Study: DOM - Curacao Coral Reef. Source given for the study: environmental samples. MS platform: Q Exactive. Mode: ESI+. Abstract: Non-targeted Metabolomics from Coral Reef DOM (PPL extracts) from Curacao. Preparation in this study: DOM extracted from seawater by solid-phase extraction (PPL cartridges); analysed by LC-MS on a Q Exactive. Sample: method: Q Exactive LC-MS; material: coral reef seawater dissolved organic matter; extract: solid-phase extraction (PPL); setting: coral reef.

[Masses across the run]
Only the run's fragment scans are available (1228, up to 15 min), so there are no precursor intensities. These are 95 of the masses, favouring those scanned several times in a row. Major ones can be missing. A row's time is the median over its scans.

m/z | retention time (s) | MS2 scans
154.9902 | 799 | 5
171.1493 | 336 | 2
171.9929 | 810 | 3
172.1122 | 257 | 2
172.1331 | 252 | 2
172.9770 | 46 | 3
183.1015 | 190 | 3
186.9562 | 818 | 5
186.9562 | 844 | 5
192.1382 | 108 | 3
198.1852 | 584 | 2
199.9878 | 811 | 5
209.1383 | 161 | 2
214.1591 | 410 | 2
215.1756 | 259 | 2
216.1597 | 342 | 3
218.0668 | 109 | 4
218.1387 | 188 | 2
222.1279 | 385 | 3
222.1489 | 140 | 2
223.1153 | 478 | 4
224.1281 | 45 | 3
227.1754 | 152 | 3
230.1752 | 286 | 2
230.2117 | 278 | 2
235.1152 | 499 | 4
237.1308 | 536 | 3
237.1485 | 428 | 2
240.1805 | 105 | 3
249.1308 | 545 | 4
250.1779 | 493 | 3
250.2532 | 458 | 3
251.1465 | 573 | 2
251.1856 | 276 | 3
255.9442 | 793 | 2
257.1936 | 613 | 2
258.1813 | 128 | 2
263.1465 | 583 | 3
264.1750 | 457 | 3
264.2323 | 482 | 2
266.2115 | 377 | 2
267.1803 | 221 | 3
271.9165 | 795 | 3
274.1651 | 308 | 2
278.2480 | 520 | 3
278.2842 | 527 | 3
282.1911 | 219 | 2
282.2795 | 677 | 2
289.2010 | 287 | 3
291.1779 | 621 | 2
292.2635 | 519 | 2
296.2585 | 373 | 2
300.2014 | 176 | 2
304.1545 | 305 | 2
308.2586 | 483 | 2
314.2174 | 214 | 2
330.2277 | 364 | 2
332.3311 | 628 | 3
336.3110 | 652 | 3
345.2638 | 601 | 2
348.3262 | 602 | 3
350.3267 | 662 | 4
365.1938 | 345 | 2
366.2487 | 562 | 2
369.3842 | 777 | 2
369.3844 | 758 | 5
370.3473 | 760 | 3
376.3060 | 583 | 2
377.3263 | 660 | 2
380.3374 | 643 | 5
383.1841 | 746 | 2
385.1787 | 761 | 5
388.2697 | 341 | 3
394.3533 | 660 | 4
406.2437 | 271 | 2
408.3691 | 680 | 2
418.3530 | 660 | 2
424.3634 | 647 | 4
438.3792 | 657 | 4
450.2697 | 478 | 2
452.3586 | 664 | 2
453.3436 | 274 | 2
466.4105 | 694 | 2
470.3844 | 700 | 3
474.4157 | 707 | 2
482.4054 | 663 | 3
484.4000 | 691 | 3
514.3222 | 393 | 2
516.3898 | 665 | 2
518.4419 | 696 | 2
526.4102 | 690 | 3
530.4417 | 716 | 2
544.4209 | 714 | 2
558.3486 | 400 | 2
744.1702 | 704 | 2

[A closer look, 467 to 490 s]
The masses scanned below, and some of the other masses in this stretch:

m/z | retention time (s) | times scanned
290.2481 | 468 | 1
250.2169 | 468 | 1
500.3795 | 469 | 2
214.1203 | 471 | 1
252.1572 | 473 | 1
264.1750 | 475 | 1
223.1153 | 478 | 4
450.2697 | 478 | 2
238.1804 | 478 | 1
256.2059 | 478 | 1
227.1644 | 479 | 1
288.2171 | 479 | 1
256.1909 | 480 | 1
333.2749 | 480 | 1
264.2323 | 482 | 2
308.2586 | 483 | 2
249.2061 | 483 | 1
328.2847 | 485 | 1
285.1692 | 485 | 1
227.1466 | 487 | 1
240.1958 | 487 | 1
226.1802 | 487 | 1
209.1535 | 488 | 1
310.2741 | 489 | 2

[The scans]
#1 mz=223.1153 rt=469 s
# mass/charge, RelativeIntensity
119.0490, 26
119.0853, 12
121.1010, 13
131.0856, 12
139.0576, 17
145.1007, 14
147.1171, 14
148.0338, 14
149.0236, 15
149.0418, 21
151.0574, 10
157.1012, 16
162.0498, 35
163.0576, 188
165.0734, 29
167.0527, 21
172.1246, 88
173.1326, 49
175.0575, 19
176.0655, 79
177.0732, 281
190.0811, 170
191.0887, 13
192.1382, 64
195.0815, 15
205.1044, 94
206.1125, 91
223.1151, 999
The ion is C13H19OS+.
Annotated peaks: 223.1151 = C13H19OS+ (precursor) | 206.1125 = C13H18S+• | 205.1044 = C13H17S+ (H2O lost) | 191.0887 = C12H15S+ (CH4O lost) | 190.0811 = C12H14S+• | 177.0732 = C11H13S+ (C2H6O lost) | 176.0655 = C11H12S+• | 175.0575 = C11H11S+ | 173.1326 = C13H17+ (H2OS lost) | 172.1246 = C13H16+• | 167.0527 = C9H11OS+ (C4H8 lost) | 165.0734 = C10H13S+ (C3H6O lost) | 163.0576 = C10H11S+ (C3H8O lost) | 162.0498 = C10H10S+• | 157.1012 = C12H13+ | 149.0418 = C9H9S+ (C4H10O lost) | 147.1171 = C11H15+ (C2H4OS lost) | 145.1007 = C11H13+ (C2H6OS lost) | 139.0576 = C8H11S+ (C5H8O lost) | 131.0856 = C10H11+ (C3H8OS lost) | 121.1010 = C9H13+ | 119.0853 = C9H11+ | 119.0490 = C8H7O+

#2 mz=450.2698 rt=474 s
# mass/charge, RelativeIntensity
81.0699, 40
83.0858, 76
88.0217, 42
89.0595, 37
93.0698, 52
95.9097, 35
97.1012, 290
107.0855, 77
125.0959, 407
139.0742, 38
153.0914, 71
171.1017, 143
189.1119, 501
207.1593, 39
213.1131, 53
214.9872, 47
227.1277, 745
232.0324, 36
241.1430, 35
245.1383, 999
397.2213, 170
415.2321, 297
Best ion formula, uncertain: C21H40NO9+.
Annotated peaks: 415.2321 = C21H35O8+ (H2O + NH3 lost) | 397.2213 = C21H33O7+ (2 H2O + NH3 lost) | 245.1383 = C12H21O5+ | 227.1277 = C12H19O4+ | 213.1131 = C11H17O4+ | 189.1119 = C9H17O4+ | 171.1017 = C9H15O3+ | 153.0914 = C9H13O2+ | 125.0959 = C8H13O+ | 107.0855 = C8H11+ | 97.1012 = C7H13+ | 93.0698 = C7H9+ | 83.0858 = C6H11+ | 81.0699 = C6H9+

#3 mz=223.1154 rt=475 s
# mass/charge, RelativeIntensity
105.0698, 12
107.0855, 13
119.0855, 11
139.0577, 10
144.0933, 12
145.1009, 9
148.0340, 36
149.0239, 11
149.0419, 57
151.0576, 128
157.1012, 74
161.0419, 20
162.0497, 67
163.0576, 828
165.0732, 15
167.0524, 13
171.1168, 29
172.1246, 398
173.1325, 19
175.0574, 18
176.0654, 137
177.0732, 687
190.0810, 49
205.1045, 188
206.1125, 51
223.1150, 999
The ion is C13H19OS+. Class: Thiophenols.
Annotated peaks: 223.1150 = C13H19OS+ (precursor) | 205.1045 = C13H17S+ (H2O lost) | 177.0732 = C11H13S+ (C2H6O lost) | 176.0654 = C11H12S+• | 172.1246 = C13H16+• | 163.0576 = C10H11S+ (C3H8O lost) | 157.1012 = C12H13+ | 151.0576 = C9H11S+ (C4H8O lost) | 149.0419 = C9H9S+ (C4H10O lost)

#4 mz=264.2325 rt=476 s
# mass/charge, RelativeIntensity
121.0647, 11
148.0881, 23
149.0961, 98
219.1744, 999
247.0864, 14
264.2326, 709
The ion is C17H30NO+. Class: Benzene and substituted derivatives.
Annotated peaks: 264.2326 = C17H30NO+ (precursor) | 219.1744 = C15H23O+ (C2H7N lost) | 149.0961 = C10H13O+

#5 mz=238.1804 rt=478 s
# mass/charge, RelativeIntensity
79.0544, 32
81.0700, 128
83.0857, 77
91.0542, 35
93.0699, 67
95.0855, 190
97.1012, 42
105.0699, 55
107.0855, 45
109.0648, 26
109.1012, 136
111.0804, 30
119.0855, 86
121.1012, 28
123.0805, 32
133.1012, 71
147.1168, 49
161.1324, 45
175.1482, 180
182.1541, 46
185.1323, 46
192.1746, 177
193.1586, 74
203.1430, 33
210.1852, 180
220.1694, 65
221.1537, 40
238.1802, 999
The ion is C14H24NO2+.
Annotated peaks: 238.1802 = C14H24NO2+ (precursor) | 221.1537 = C14H21O2+ (NH3 lost) | 220.1694 = C14H22NO+ (H2O lost) | 210.1852 = C13H24NO+ (CO lost) | 203.1430 = C14H19O+ (H2O + NH3 lost) | 193.1586 = C13H21O+ (CH3NO lost) | 192.1746 = C13H22N+ (CH2O2 lost) | 185.1323 = C14H17+ (2 H2O + NH3 lost) | 182.1541 = C11H20NO+ (C3H4O lost) | 175.1482 = C13H19+ (CH5NO2 lost) | 161.1324 = C12H17+ (C2H7NO2 lost) | 147.1168 = C11H15+ (C3H9NO2 lost) | 133.1012 = C10H13+ | 123.0805 = C8H11O+ | 121.1012 = C9H13+ | 119.0855 = C9H11+ | 111.0804 = C7H11O+ | 109.1012 = C8H13+ | 109.0648 = C7H9O+ | 107.0855 = C8H11+ | 105.0699 = C8H9+ | 97.1012 = C7H13+ | 95.0855 = C7H11+ | 93.0699 = C7H9+ | 91.0542 = C7H7+ | 83.0857 = C6H11+ | 81.0700 = C6H9+ | 79.0544 = C6H7+

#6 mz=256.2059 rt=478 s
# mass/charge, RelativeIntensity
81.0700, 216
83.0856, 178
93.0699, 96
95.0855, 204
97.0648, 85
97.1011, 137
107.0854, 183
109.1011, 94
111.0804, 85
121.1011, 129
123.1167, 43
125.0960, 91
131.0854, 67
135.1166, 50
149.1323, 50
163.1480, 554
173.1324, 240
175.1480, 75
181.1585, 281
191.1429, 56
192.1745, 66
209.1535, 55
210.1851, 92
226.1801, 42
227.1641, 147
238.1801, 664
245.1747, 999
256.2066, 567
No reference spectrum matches. No formula scored well. Fragments with one fitting formula: 173.1324 C13H17+, 163.1480 C12H19+, 149.1323 C11H17+, 131.0854 C10H11+, 121.1011 C9H13+, 109.1011 C8H13+, 107.0854 C8H11+, 97.1011 C7H13+, 95.0855 C7H11+, 93.0699 C7H9+, 83.0856 C6H11+, 81.0700 C6H9+.

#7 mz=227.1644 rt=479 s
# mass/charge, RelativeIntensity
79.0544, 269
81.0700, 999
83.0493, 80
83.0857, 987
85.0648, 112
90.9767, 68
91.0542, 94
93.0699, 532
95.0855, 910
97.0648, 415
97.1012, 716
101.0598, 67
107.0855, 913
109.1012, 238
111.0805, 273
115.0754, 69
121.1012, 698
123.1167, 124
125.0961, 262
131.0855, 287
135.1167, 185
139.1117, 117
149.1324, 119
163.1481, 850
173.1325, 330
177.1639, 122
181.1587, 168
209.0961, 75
The ion is C13H23O3+.
Annotated peaks: 181.1587 = C12H21O+ (CH2O2 lost) | 173.1325 = C13H17+ (3 H2O lost) | 163.1481 = C12H19+ (CH2O2 + H2O lost) | 149.1324 = C11H17+ (C2H6O3 lost) | 139.1117 = C9H15O+ (C4H8O2 lost) | 135.1167 = C10H15+ (C3H8O3 lost) | 131.0855 = C10H11+ | 125.0961 = C8H13O+ | 123.1167 = C9H15+ | 121.1012 = C9H13+ | 115.0754 = C6H11O2+ | 111.0805 = C7H11O+ | 109.1012 = C8H13+ | 107.0855 = C8H11+ | 101.0598 = C5H9O2+ | 97.1012 = C7H13+ | 97.0648 = C6H9O+ | 95.0855 = C7H11+ | 93.0699 = C7H9+ | 91.0542 = C7H7+ | 85.0648 = C5H9O+ | 83.0857 = C6H11+ | 83.0493 = C5H7O+ | 81.0700 = C6H9+ | 79.0544 = C6H7+

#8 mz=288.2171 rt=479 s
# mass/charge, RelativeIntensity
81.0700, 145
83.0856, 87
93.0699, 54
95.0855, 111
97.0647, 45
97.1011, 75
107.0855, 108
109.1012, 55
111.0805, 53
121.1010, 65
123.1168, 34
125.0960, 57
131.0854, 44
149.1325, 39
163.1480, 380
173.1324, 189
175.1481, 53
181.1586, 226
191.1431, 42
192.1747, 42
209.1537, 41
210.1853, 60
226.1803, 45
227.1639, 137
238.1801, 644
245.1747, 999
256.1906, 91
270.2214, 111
The ion is C15H30NO4+.
Annotated peaks: 256.1906 = C14H26NO3+ (CH4O lost) | 245.1747 = C13H25O4+ (C2H5N lost) | 238.1801 = C14H24NO2+ | 227.1639 = C13H23O3+ (C2H7NO lost) | 226.1803 = C13H24NO2+ (C2H6O2 lost) | 210.1853 = C13H24NO+ (C2H6O3 lost) | 209.1537 = C13H21O2+ | 192.1747 = C13H22N+ | 191.1431 = C13H19O+ | 181.1586 = C12H21O+ | 175.1481 = C13H19+ | 173.1324 = C13H17+ | 163.1480 = C12H19+ | 131.0854 = C10H11+ | 125.0960 = C8H13O+ | 121.1010 = C9H13+ | 111.0805 = C7H11O+ | 109.1012 = C8H13+ | 107.0855 = C8H11+ | 97.1011 = C7H13+ | 97.0647 = C6H9O+ | 95.0855 = C7H11+ | 93.0699 = C7H9+ | 83.0856 = C6H11+ | 81.0700 = C6H9+

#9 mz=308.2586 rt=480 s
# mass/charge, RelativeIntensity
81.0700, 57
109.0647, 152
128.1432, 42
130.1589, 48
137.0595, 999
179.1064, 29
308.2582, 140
The ion is C19H34NO2+.
Annotated peaks: 308.2582 = C19H34NO2+ (precursor) | 137.0595 = C8H9O2+ | 130.1589 = C8H20N+ | 128.1432 = C8H18N+ | 109.0647 = C7H9O+ | 81.0700 = C6H9+

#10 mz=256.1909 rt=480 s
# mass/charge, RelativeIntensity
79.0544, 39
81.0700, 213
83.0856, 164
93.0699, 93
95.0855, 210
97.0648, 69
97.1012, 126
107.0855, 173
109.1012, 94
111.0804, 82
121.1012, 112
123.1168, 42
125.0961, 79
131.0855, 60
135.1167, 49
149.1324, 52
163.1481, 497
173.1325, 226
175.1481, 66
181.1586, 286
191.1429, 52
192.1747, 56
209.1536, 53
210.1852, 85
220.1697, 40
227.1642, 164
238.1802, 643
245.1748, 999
The ion is C14H26NO3+.
Annotated peaks: 238.1802 = C14H24NO2+ (H2O lost) | 227.1642 = C13H23O3+ (CH3N lost) | 210.1852 = C13H24NO+ (CH2O2 lost) | 209.1536 = C13H21O2+ (CH5NO lost) | 192.1747 = C13H22N+ (CH2O2 + H2O lost) | 191.1429 = C13H19O+ | 181.1586 = C12H21O+ (C2H5NO2 lost) | 175.1481 = C13H19+ | 173.1325 = C13H17+ | 163.1481 = C12H19+ (C2H7NO3 lost) | 149.1324 = C11H17+ | 135.1167 = C10H15+ | 131.0855 = C10H11+ | 125.0961 = C8H13O+ | 123.1168 = C9H15+ | 121.1012 = C9H13+ | 111.0804 = C7H11O+ | 109.1012 = C8H13+ | 107.0855 = C8H11+ | 97.1012 = C7H13+ | 97.0648 = C6H9O+ | 95.0855 = C7H11+ | 93.0699 = C7H9+ | 83.0856 = C6H11+ | 81.0700 = C6H9+

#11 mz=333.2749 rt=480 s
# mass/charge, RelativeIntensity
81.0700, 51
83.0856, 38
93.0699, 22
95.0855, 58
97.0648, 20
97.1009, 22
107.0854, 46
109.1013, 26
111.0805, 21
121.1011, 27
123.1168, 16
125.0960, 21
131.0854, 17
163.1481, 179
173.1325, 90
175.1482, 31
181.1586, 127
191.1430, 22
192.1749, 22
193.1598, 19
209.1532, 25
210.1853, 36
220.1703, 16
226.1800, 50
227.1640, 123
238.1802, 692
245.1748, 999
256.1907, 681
Ion C17H37N2O4+, likely [M+NH4]+ of C17H33NO4; structure open.
Annotated peaks: 256.1907 = C14H26NO3+ | 245.1748 = C13H25O4+ (C4H12N2 lost) | 238.1802 = C14H24NO2+ | 181.1586 = C12H21O+ | 173.1325 = C13H17+ | 163.1481 = C12H19+ | 107.0854 = C8H11+ | 95.0855 = C7H11+ | 81.0700 = C6H9+

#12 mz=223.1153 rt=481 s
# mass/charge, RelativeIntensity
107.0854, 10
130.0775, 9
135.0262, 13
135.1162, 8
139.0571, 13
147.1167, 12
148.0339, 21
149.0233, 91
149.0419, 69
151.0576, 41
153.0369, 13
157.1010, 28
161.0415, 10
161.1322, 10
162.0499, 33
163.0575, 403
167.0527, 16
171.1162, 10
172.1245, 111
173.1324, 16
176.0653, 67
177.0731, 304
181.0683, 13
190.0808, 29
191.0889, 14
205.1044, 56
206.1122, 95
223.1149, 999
Ion C13H19OS+, likely [M+H]+ of C13H18OS; structure open.
Annotated peaks: 223.1149 = C13H19OS+ (precursor) | 206.1122 = C13H18S+• | 205.1044 = C13H17S+ (H2O lost) | 177.0731 = C11H13S+ (C2H6O lost) | 176.0653 = C11H12S+• | 172.1245 = C13H16+• | 163.0575 = C10H11S+ (C3H8O lost) | 157.1010 = C12H13+ | 151.0576 = C9H11S+ (C4H8O lost) | 149.0419 = C9H9S+ (C4H10O lost)

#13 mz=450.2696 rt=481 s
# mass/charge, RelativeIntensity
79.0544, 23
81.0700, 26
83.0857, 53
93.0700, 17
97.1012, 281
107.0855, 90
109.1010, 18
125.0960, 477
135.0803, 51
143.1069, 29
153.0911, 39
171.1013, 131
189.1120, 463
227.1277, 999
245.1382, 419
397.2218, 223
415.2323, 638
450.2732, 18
Best ion formula, uncertain: C21H40NO9+.
Annotated peaks: 450.2732 = C21H40NO9+ (precursor) | 415.2323 = C21H35O8+ (H2O + NH3 lost) | 397.2218 = C21H33O7+ (2 H2O + NH3 lost) | 245.1382 = C12H21O5+ | 227.1277 = C12H19O4+ | 189.1120 = C9H17O4+ | 171.1013 = C9H15O3+ | 135.0803 = C9H11O+ | 125.0960 = C8H13O+ | 107.0855 = C8H11+ | 97.1012 = C7H13+ | 83.0857 = C6H11+

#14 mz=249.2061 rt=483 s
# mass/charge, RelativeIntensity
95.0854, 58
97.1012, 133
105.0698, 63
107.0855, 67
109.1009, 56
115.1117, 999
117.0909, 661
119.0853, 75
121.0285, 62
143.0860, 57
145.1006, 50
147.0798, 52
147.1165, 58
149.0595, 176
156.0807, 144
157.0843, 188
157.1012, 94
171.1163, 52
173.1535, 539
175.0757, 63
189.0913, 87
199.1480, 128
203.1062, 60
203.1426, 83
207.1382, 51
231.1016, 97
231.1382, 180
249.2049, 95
Ion C13H29O4+, likely [M+H]+ of C13H28O4; structure open. Class: Organooxygen compounds.
Annotated peaks: 249.2049 = C13H29O4+ (precursor) | 173.1535 = C10H21O2+ (C3H8O2 lost) | 147.1165 = C11H15+ | 119.0853 = C9H11+ | 117.0909 = C6H13O2+ | 115.1117 = C7H15O+ | 109.1009 = C8H13+ | 107.0855 = C8H11+ | 105.0698 = C8H9+ | 97.1012 = C7H13+ | 95.0854 = C7H11+

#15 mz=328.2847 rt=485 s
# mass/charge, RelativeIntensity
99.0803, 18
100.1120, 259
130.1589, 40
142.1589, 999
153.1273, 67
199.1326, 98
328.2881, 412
The ion is C19H38NO3+.
Annotated peaks: 328.2881 = C19H38NO3+ (precursor) | 199.1326 = C11H19O3+ | 153.1273 = C10H17O+ | 142.1589 = C9H20N+ | 100.1120 = C6H14N+

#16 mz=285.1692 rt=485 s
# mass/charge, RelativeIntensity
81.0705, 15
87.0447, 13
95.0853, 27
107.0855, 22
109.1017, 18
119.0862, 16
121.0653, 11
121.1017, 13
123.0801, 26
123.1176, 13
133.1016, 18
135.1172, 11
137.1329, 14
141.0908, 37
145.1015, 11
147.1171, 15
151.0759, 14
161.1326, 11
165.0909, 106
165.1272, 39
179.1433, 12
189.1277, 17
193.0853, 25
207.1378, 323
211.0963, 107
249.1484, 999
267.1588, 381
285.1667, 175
Ion C15H25O5+, likely [M+H]+ of C15H24O5; structure open.
Annotated peaks: 285.1667 = C15H25O5+ (precursor) | 267.1588 = C15H23O4+ (H2O lost) | 249.1484 = C15H21O3+ (2 H2O lost) | 211.0963 = C11H15O4+ (C4H10O lost) | 207.1378 = C13H19O2+ (C2H6O3 lost) | 165.0909 = C10H13O2+
Structure candidates for C15H24O5 [M+H]+, most likely first: Dihydroartemisinin, CC1CCC2C(C)C(O)OC3OC4(C)CCC1C32OO4: 0.15 | CC(C)(C)C1(O)CC2OCCC23COC2OCC(O)C231: 0.03 | something else: 0.82

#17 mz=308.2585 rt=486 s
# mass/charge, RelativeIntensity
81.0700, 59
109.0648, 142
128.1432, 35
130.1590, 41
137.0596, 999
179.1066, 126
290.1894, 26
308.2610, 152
The ion is C19H34NO2+.
Annotated peaks: 308.2610 = C19H34NO2+ (precursor) | 179.1066 = C11H15O2+ | 137.0596 = C8H9O2+ | 130.1590 = C8H20N+ | 109.0648 = C7H9O+ | 81.0700 = C6H9+

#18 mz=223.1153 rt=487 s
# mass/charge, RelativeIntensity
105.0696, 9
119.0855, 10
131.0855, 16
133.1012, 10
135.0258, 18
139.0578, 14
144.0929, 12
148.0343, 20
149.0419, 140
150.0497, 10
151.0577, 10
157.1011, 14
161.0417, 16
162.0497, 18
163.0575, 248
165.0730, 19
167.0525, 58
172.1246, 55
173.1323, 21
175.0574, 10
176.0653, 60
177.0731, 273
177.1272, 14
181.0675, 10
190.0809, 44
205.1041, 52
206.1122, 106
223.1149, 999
The ion is C13H19OS+.
Annotated peaks: 223.1149 = C13H19OS+ (precursor) | 206.1122 = C13H18S+• | 205.1041 = C13H17S+ (H2O lost) | 190.0809 = C12H14S+• | 177.1272 = C12H17O+ (CH2S lost) | 177.0731 = C11H13S+ (C2H6O lost) | 176.0653 = C11H12S+• | 173.1323 = C13H17+ (H2OS lost) | 172.1246 = C13H16+• | 167.0525 = C9H11OS+ (C4H8 lost) | 165.0730 = C10H13S+ (C3H6O lost) | 163.0575 = C10H11S+ (C3H8O lost) | 161.0417 = C10H9S+ | 157.1011 = C12H13+ | 149.0419 = C9H9S+ (C4H10O lost) | 139.0578 = C8H11S+ (C5H8O lost) | 135.0258 = C8H7S+ (C5H12O lost) | 131.0855 = C10H11+ (C3H8OS lost)

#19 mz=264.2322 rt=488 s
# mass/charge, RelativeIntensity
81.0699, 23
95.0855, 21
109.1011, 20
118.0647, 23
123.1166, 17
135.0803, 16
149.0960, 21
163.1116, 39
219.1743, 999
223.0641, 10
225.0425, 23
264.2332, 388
The ion is C17H30NO+.
Annotated peaks: 264.2332 = C17H30NO+ (precursor) | 219.1743 = C15H23O+ (C2H7N lost)

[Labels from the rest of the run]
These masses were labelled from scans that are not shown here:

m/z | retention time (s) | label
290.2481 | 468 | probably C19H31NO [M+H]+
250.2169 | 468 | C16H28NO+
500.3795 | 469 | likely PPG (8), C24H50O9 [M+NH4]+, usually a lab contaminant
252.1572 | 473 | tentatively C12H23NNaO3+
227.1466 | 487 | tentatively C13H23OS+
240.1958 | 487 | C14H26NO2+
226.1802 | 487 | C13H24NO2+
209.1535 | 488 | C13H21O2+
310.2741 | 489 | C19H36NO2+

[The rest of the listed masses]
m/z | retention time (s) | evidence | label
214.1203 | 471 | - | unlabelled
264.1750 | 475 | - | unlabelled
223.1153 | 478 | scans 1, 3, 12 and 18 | probably C13H18OS [M+H]+
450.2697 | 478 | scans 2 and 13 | tentatively C21H40NO9+
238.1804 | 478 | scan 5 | C14H24NO2+
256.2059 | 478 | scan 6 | unlabelled
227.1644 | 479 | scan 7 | C13H23O3+
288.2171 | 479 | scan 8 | C15H30NO4+
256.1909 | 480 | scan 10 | C14H26NO3+
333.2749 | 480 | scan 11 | probably C17H33NO4 [M+NH4]+
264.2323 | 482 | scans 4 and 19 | C17H30NO+
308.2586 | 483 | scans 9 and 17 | C19H34NO2+
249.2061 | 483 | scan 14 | probably C13H28O4 [M+H]+
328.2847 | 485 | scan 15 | C19H38NO3+
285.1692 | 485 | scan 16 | probably C15H24O5 [M+H]+